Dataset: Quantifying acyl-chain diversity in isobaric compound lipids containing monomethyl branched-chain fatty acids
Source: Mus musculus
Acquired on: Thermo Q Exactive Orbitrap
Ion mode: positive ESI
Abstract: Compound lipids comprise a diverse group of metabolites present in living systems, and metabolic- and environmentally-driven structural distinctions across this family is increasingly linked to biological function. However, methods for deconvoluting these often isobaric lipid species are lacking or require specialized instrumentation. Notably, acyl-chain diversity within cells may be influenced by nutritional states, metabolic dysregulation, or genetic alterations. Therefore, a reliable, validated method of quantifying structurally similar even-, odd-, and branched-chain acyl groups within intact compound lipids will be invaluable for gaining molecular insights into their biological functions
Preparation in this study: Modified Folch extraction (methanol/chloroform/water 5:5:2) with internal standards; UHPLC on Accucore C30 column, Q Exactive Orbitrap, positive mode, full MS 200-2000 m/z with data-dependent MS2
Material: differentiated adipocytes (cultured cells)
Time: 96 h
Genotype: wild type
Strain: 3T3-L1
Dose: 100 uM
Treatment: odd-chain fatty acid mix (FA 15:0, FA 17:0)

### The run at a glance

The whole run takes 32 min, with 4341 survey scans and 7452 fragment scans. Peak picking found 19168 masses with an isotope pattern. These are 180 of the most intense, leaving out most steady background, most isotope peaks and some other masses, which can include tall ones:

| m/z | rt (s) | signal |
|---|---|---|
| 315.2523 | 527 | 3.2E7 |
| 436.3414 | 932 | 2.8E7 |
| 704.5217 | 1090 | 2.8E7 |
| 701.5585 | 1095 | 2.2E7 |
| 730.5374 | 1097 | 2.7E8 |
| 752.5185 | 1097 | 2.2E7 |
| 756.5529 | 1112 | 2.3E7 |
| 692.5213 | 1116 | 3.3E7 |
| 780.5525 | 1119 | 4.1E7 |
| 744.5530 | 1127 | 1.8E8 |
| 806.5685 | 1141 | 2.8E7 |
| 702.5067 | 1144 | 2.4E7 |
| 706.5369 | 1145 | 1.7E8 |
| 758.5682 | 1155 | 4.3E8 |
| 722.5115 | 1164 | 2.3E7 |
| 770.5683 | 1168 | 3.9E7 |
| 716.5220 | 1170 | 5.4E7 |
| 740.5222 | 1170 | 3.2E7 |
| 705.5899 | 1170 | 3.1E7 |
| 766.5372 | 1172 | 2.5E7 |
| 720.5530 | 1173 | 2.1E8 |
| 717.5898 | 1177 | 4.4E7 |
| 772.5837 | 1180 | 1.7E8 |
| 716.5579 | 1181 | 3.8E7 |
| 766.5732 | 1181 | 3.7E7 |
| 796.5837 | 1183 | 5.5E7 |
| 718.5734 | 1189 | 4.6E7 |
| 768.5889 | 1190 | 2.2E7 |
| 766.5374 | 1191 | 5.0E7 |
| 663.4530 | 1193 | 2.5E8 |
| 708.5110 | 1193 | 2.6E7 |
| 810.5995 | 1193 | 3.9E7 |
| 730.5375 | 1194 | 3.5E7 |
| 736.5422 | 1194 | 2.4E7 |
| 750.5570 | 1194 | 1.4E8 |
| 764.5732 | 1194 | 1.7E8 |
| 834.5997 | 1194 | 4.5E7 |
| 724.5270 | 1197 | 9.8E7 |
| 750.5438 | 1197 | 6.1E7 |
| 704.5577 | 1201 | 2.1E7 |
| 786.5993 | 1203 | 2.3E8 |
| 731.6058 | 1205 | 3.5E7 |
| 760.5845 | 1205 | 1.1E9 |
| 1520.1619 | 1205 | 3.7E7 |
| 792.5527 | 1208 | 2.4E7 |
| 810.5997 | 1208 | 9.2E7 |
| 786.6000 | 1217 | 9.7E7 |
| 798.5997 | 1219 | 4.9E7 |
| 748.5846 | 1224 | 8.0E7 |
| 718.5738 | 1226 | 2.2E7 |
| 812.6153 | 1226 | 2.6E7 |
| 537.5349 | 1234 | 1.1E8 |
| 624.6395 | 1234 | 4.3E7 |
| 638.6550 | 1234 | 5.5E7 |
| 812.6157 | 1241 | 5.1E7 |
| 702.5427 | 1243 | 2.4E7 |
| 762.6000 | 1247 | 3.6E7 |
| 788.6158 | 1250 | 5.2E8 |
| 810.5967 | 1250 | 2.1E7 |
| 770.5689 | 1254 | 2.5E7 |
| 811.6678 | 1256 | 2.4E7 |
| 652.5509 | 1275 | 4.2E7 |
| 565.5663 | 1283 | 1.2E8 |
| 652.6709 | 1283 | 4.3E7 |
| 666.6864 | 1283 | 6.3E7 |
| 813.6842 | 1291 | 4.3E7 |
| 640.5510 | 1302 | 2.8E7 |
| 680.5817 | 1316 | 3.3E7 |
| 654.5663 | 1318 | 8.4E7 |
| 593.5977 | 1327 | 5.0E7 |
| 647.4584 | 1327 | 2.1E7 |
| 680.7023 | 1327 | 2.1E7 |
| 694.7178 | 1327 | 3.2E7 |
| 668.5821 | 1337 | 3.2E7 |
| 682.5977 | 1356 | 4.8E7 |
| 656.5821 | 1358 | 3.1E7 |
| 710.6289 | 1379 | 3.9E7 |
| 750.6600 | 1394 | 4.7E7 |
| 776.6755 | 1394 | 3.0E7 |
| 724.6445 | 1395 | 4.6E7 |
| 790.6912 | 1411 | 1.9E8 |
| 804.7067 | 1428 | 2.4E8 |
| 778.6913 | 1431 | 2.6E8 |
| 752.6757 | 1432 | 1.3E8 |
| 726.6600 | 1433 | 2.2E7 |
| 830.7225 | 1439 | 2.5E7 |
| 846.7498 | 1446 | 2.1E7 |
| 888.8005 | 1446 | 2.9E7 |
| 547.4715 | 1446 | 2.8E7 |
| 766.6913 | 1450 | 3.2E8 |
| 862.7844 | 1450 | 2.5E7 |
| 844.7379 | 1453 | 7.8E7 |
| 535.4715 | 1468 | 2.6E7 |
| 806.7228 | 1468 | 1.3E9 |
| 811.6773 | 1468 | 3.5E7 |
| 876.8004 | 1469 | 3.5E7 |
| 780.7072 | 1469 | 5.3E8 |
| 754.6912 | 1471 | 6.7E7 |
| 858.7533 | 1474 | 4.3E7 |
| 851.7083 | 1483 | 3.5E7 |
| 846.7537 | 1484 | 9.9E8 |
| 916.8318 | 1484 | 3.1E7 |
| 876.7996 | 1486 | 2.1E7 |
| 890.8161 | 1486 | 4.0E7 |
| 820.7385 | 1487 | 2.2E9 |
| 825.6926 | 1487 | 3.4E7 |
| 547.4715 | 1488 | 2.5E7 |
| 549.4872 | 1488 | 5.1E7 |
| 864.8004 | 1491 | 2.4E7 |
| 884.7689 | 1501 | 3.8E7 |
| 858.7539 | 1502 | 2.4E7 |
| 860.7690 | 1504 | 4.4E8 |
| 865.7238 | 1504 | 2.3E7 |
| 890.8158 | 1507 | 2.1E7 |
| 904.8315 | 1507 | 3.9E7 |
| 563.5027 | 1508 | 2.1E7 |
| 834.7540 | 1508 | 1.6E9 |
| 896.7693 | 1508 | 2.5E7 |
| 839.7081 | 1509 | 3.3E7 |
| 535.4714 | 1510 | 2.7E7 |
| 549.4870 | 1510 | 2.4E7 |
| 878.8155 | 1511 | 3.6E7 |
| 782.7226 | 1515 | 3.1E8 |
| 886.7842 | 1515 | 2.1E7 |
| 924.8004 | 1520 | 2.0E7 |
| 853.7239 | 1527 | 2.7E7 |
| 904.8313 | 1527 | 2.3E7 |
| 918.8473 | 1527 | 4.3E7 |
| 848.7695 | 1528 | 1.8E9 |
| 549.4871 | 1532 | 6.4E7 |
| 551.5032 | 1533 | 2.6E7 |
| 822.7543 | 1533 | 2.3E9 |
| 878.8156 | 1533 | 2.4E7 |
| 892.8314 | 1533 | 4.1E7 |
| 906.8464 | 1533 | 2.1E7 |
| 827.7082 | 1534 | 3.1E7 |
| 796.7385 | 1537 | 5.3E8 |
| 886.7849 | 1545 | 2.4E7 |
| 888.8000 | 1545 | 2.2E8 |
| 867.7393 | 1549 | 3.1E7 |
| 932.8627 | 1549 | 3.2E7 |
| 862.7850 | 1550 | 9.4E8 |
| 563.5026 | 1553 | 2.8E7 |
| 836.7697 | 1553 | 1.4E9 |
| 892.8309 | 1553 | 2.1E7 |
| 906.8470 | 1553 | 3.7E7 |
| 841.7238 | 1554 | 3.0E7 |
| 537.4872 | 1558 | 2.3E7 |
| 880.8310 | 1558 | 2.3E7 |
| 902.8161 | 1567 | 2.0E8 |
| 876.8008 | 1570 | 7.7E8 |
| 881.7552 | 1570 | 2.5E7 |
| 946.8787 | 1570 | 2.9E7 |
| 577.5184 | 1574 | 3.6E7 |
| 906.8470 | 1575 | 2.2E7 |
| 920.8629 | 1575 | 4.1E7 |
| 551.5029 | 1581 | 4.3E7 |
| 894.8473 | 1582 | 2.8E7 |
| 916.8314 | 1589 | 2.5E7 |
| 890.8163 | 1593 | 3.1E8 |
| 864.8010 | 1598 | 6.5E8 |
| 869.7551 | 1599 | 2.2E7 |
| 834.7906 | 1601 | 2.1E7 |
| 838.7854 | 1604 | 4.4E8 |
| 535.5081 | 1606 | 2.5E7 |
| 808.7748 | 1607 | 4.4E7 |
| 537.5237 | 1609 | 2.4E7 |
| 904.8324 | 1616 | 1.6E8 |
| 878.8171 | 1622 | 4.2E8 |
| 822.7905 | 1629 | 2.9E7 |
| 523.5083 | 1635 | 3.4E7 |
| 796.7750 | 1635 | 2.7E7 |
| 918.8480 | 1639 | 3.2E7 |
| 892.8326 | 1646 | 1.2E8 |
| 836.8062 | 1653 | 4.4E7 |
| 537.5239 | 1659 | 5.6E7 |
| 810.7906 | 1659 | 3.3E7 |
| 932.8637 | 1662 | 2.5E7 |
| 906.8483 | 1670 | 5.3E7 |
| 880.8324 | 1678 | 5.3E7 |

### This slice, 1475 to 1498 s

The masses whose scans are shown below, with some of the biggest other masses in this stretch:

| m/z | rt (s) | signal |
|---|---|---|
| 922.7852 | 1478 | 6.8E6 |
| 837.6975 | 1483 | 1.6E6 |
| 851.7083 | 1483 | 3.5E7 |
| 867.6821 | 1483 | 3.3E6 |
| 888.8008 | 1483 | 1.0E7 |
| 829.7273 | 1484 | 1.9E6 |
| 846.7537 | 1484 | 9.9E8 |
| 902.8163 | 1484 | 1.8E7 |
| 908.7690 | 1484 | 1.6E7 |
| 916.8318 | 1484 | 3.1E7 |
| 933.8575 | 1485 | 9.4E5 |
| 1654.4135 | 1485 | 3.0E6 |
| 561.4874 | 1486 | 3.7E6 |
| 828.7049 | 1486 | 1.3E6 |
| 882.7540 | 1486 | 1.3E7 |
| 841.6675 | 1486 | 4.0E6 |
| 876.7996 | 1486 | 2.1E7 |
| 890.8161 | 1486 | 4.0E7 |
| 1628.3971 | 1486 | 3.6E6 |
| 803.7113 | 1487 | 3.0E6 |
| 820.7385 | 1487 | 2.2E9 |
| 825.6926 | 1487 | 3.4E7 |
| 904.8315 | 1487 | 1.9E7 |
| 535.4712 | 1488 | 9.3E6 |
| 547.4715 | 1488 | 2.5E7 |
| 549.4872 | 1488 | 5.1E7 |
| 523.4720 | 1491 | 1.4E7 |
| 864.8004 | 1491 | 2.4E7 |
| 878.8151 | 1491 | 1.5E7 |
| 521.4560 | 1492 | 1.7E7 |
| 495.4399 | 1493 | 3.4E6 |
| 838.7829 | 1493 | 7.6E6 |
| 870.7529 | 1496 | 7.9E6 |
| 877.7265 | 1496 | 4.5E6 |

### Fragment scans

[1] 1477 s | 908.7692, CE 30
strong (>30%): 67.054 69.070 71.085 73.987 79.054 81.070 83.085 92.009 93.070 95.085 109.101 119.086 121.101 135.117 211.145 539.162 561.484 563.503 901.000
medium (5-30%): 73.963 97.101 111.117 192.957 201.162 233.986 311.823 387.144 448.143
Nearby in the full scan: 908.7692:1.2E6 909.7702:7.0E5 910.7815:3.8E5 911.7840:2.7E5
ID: Tentative composition C58H102NO6+. Estimated probability 0.83. Likely class: Glycerolipids.
Annotated peaks:
- 67.054 C5H7+
- 69.070 C5H9+
- 71.085 C5H11+
- 79.054 C6H7+
- 81.070 C6H9+
- 83.085 C6H11+
- 93.070 C7H9+
- 95.085 C7H11+
- 97.101 C7H13+
- 109.101 C8H13+
- 111.117 C8H15+
- 119.086 C9H11+
- 121.101 C9H13+
- 135.117 C10H15+
- 563.503 C36H67O4+

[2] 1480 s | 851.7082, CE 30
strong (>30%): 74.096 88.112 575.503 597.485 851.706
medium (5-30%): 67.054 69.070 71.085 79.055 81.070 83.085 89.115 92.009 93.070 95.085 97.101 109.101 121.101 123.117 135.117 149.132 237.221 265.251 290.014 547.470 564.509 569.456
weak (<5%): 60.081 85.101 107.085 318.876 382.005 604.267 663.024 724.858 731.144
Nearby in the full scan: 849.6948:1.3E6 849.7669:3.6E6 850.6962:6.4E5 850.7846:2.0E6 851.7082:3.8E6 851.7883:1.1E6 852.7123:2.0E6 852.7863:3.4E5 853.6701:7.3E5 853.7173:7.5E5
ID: Ion formula C53H96NaO6+; adduct and structure open. Estimated probability 0.98. Likely class: Glycerolipids. Another ion of the same compound would help confirm this.
Annotated peaks:
- 67.054 C5H7+
- 69.070 C5H9+
- 71.085 C5H11+
- 79.055 C6H7+
- 81.070 C6H9+
- 83.085 C6H11+
- 85.101 C6H13+
- 93.070 C7H9+
- 95.085 C7H11+
- 97.101 C7H13+
- 107.085 C8H11+
- 109.101 C8H13+
- 121.101 C9H13+
- 123.117 C9H15+
- 135.117 C10H15+
- 149.132 C11H17+
- 237.221 C16H29O+
- 569.456 C37H61O4+
- 575.503 C37H67O4+
- 851.706 precursor

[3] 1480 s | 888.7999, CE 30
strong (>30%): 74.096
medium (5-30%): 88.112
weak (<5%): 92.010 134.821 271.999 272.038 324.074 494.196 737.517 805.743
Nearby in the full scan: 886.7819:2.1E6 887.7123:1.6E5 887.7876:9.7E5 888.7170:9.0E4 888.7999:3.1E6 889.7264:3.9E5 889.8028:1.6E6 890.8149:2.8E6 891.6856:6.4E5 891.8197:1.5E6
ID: Tentative composition C56H106NO6+. Estimated probability 0.78.

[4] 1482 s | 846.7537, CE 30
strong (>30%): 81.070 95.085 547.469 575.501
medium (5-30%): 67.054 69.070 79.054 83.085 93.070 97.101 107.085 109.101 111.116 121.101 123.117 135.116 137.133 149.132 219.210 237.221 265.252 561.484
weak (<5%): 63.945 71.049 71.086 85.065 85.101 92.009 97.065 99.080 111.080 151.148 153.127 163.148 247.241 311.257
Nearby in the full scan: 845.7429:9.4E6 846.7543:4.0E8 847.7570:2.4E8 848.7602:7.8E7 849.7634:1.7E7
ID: Elutes with scan 2, and the two masses fit one molecule, C53H96O6, as [M+Na]+ there and [M+NH4]+ here. Lipid: TG 50:3 (C53H96O6, [M+NH4]+).
Annotated peaks:
- 67.054 C5H7+
- 69.070 C5H9+
- 71.086 C5H11+
- 79.054 C6H7+
- 81.070 C6H9+
- 83.085 C6H11+
- 93.070 C7H9+
- 95.085 C7H11+
- 97.101 C7H13+
- 107.085 C8H11+
- 109.101 C8H13+
- 111.080 C7H11O+
- 111.116 C8H15+
- 121.101 C9H13+
- 123.117 C9H15+
- 135.116 C10H15+
- 137.133 C10H17+
- 149.132 C11H17+
- 219.210 C16H27+
- 237.221 C16H29O+
- 265.252 C18H33O+
- 547.469 C35H63O4+
- 575.501 C37H67O4+

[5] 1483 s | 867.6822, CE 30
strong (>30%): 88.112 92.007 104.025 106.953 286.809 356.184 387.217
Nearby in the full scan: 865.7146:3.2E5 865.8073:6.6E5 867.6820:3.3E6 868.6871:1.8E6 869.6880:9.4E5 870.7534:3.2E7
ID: Elutes with scan 4, and together they fit one molecule, C53H96O6, as [M+NH4]+ there and [M+K]+ here. The ion is then C53H96KO6+.

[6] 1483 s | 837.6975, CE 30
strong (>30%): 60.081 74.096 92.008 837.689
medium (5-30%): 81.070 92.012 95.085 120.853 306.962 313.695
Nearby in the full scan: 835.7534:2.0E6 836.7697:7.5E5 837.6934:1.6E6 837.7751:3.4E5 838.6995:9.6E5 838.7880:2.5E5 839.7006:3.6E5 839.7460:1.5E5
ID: By mass alone: 95.085 C7H11+, 81.070 C6H9+, 74.096 C4H12N+, 60.081 C3H10N+.

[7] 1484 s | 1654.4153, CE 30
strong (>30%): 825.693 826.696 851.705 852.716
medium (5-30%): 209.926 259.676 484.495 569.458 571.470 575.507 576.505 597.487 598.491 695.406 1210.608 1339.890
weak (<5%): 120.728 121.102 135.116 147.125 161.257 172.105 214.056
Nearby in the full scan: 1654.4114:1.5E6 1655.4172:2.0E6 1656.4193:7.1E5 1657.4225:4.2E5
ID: Tentative composition C106H189O12+. Another ion of the same compound would help confirm this. Some main peaks are unassigned, so the spectrum may be mixed.

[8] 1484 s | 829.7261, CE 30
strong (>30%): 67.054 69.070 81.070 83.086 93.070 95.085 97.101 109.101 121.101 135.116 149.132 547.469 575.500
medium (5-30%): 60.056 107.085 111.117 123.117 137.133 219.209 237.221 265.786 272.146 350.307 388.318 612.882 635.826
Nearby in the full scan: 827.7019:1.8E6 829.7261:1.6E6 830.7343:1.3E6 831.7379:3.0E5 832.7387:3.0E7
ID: Appears at about the same time as scan 4, and the two masses fit one molecule, C53H96O6, as [M+NH4]+ there and [M+H]+ here. That would make the ion C53H97O6+.
Annotated peaks:
- 67.054 C5H7+
- 69.070 C5H9+
- 81.070 C6H9+
- 83.086 C6H11+
- 93.070 C7H9+
- 95.085 C7H11+
- 97.101 C7H13+
- 107.085 C8H11+
- 109.101 C8H13+
- 111.117 C8H15+
- 121.101 C9H13+
- 123.117 C9H15+
- 135.116 C10H15+
- 137.133 C10H17+
- 149.132 C11H17+
- 237.221 C16H29O+
- 547.469 C35H63O4+
- 575.500 C37H67O4+

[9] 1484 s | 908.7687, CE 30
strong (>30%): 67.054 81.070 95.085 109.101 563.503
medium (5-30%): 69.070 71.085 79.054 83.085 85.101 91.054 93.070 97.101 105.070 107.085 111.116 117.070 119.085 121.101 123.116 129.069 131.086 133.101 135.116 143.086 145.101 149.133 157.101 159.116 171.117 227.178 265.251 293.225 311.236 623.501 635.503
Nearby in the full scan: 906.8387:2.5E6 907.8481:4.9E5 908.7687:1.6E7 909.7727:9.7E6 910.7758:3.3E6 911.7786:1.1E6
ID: Level 3: TG 55:7 | C58H98O6 | [M+NH4]+. Sum composition; the individual chains are not resolved.
Annotated peaks:
- 67.054 C5H7+
- 69.070 C5H9+
- 71.085 C5H11+
- 79.054 C6H7+
- 81.070 C6H9+
- 83.085 C6H11+
- 85.101 C6H13+
- 91.054 C7H7+
- 93.070 C7H9+
- 95.085 C7H11+
- 97.101 C7H13+
- 105.070 C8H9+
- 107.085 C8H11+
- 109.101 C8H13+
- 111.116 C8H15+
- 117.070 C9H9+
- 119.085 C9H11+
- 121.101 C9H13+
- 123.116 C9H15+
- 129.069 C10H9+
- 131.086 C10H11+
- 133.101 C10H13+
- 135.116 C10H15+
- 143.086 C11H11+
- 145.101 C11H13+
- 149.133 C11H17+
- 157.101 C12H13+
- 159.116 C12H15+
- 171.117 C13H15+
- 227.178 C17H23+
- 265.251 C18H33O+
- 293.225 C22H29+
- 311.236 C22H31O+
- 563.503 C36H67O4+
- 623.501 C41H67O4+
- 635.503 C42H67O4+

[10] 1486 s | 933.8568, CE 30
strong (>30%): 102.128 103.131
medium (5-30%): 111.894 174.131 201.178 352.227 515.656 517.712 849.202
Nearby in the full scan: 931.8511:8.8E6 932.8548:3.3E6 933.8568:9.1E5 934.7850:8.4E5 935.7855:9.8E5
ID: Tentative composition C58H113N2O6+. Another ion of the same compound would help confirm this. Estimated probability 0.72.
Annotated peaks:
- 102.128 C6H16N+
- 352.227 C23H30NO2+

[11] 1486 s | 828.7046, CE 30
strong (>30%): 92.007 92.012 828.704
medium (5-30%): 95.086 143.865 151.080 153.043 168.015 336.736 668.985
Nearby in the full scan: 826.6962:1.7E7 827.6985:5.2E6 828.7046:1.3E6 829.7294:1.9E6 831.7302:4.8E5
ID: Tentative composition C50H95NNaO6+. Another ion of the same compound would help confirm this.

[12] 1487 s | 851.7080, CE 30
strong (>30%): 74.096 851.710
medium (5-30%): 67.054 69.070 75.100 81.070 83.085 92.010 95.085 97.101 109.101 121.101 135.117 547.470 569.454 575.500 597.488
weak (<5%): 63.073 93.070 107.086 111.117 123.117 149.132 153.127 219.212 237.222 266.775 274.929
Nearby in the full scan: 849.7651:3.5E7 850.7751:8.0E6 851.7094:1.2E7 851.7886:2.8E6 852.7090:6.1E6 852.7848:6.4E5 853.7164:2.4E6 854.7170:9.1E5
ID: Appears at about the same time as scan 4, and the two masses fit one molecule, C53H96O6, as [M+NH4]+ there and [M+Na]+ here. The ion is then C53H96NaO6+.
Annotated peaks:
- 67.054 C5H7+
- 69.070 C5H9+
- 81.070 C6H9+
- 83.085 C6H11+
- 93.070 C7H9+
- 95.085 C7H11+
- 97.101 C7H13+
- 109.101 C8H13+
- 111.117 C8H15+
- 121.101 C9H13+
- 135.117 C10H15+
- 575.500 C35H68NaO4+
- 597.488 C39H65O4+
- 851.710 precursor

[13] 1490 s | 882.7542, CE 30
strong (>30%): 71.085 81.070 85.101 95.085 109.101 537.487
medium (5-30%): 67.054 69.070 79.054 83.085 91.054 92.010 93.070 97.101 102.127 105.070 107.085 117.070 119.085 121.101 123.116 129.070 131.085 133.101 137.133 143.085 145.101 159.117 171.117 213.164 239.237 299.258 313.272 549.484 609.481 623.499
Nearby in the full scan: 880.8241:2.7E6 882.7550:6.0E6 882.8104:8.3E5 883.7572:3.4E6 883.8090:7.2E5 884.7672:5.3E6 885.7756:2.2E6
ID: Ion formula C56H100NO6+; adduct and structure open. Estimated probability 0.98. Likely class: Glycerolipids.
Annotated peaks:
- 67.054 C5H7+
- 69.070 C5H9+
- 71.085 C5H11+
- 79.054 C6H7+
- 81.070 C6H9+
- 83.085 C6H11+
- 85.101 C6H13+
- 91.054 C7H7+
- 93.070 C7H9+
- 95.085 C7H11+
- 97.101 C7H13+
- 105.070 C8H9+
- 107.085 C8H11+
- 109.101 C8H13+
- 117.070 C9H9+
- 119.085 C9H11+
- 121.101 C9H13+
- 123.116 C9H15+
- 129.070 C10H9+
- 131.085 C10H11+
- 133.101 C10H13+
- 137.133 C10H17+
- 143.085 C11H11+
- 145.101 C11H13+
- 159.117 C12H15+
- 171.117 C13H15+
- 213.164 C16H21+
- 239.237 C16H31O+
- 299.258 C18H35O3+
- 313.272 C19H37O3+
- 537.487 C34H65O4+

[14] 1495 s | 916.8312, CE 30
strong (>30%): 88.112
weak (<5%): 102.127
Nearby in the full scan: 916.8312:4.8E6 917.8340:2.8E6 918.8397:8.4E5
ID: Tentative composition C58H110NO6+. Estimated probability 0.83.

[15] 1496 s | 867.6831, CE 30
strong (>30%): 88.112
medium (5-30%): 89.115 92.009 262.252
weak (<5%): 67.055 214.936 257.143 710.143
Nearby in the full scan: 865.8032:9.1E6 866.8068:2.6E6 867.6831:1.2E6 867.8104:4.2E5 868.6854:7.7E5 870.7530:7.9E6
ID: This mass peaks at the same time as that of scan 4, and the two masses fit one molecule, C53H96O6, as [M+NH4]+ there and [M+K]+ here. So this ion is probably C53H96KO6+.

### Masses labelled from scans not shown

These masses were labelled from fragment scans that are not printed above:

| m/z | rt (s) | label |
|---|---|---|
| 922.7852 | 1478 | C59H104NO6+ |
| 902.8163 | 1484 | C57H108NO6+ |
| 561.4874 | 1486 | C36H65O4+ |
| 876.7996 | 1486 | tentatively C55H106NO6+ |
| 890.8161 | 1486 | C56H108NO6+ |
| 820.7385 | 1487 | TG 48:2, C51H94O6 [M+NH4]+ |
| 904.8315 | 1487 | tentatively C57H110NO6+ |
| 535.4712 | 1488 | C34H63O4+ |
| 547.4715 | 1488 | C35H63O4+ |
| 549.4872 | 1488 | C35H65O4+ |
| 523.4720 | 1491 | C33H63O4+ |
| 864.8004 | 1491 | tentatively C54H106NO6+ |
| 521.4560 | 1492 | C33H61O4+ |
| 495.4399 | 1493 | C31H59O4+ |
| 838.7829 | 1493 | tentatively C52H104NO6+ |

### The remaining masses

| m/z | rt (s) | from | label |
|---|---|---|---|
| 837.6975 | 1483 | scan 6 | unknown |
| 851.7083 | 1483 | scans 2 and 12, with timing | probably [M+Na]+ of the molecule that gives 846.7537 (TG 50:3) |
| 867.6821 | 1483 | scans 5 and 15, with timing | probably [M+K]+ of the molecule that gives 846.7537 (TG 50:3) |
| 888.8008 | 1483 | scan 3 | tentatively C56H106NO6+ |
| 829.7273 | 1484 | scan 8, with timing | probably [M+H]+ of the molecule that gives 846.7537 (TG 50:3) |
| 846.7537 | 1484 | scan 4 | TG 50:3, C53H96O6 [M+NH4]+ |
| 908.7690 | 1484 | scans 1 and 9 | TG 55:7, C58H98O6 [M+NH4]+ |
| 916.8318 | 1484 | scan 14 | tentatively C58H110NO6+ |
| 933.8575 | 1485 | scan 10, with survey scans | probably an isotope peak of 930.8476, and not the ion that its scan alone suggests |
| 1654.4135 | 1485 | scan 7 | tentatively C106H189O12+ (the spectrum may be mixed) |
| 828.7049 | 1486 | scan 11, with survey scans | probably an isotope peak of 825.6926, and not the ion that its scan alone suggests |
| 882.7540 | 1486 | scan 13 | C56H100NO6+ |
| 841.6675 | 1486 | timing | probably [M+K]+ of the molecule that gives 820.7385 (TG 48:2) |
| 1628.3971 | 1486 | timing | probably [2M+Na]+ of the molecule that gives 820.7385 (TG 48:2) |
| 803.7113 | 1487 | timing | probably [M+H]+ of the molecule that gives 820.7385 (TG 48:2) |
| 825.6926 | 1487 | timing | probably [M+Na]+ of the molecule that gives 820.7385 (TG 48:2) |
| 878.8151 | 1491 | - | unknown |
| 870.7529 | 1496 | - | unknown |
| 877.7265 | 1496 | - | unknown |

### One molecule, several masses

- At 1484 s, 4 masses probably come from one molecule, TG 50:3 (C53H96O6): 846.7537 [M+NH4]+, 829.7273 [M+H]+, 851.7083 [M+Na]+ and 867.6821 [M+K]+.
- At 1487 s, 5 masses probably come from one molecule, TG 48:2 (C51H94O6): 820.7385 [M+NH4]+, 803.7113 [M+H]+, 825.6926 [M+Na]+, 841.6675 [M+K]+ and 1628.3971 [2M+Na]+.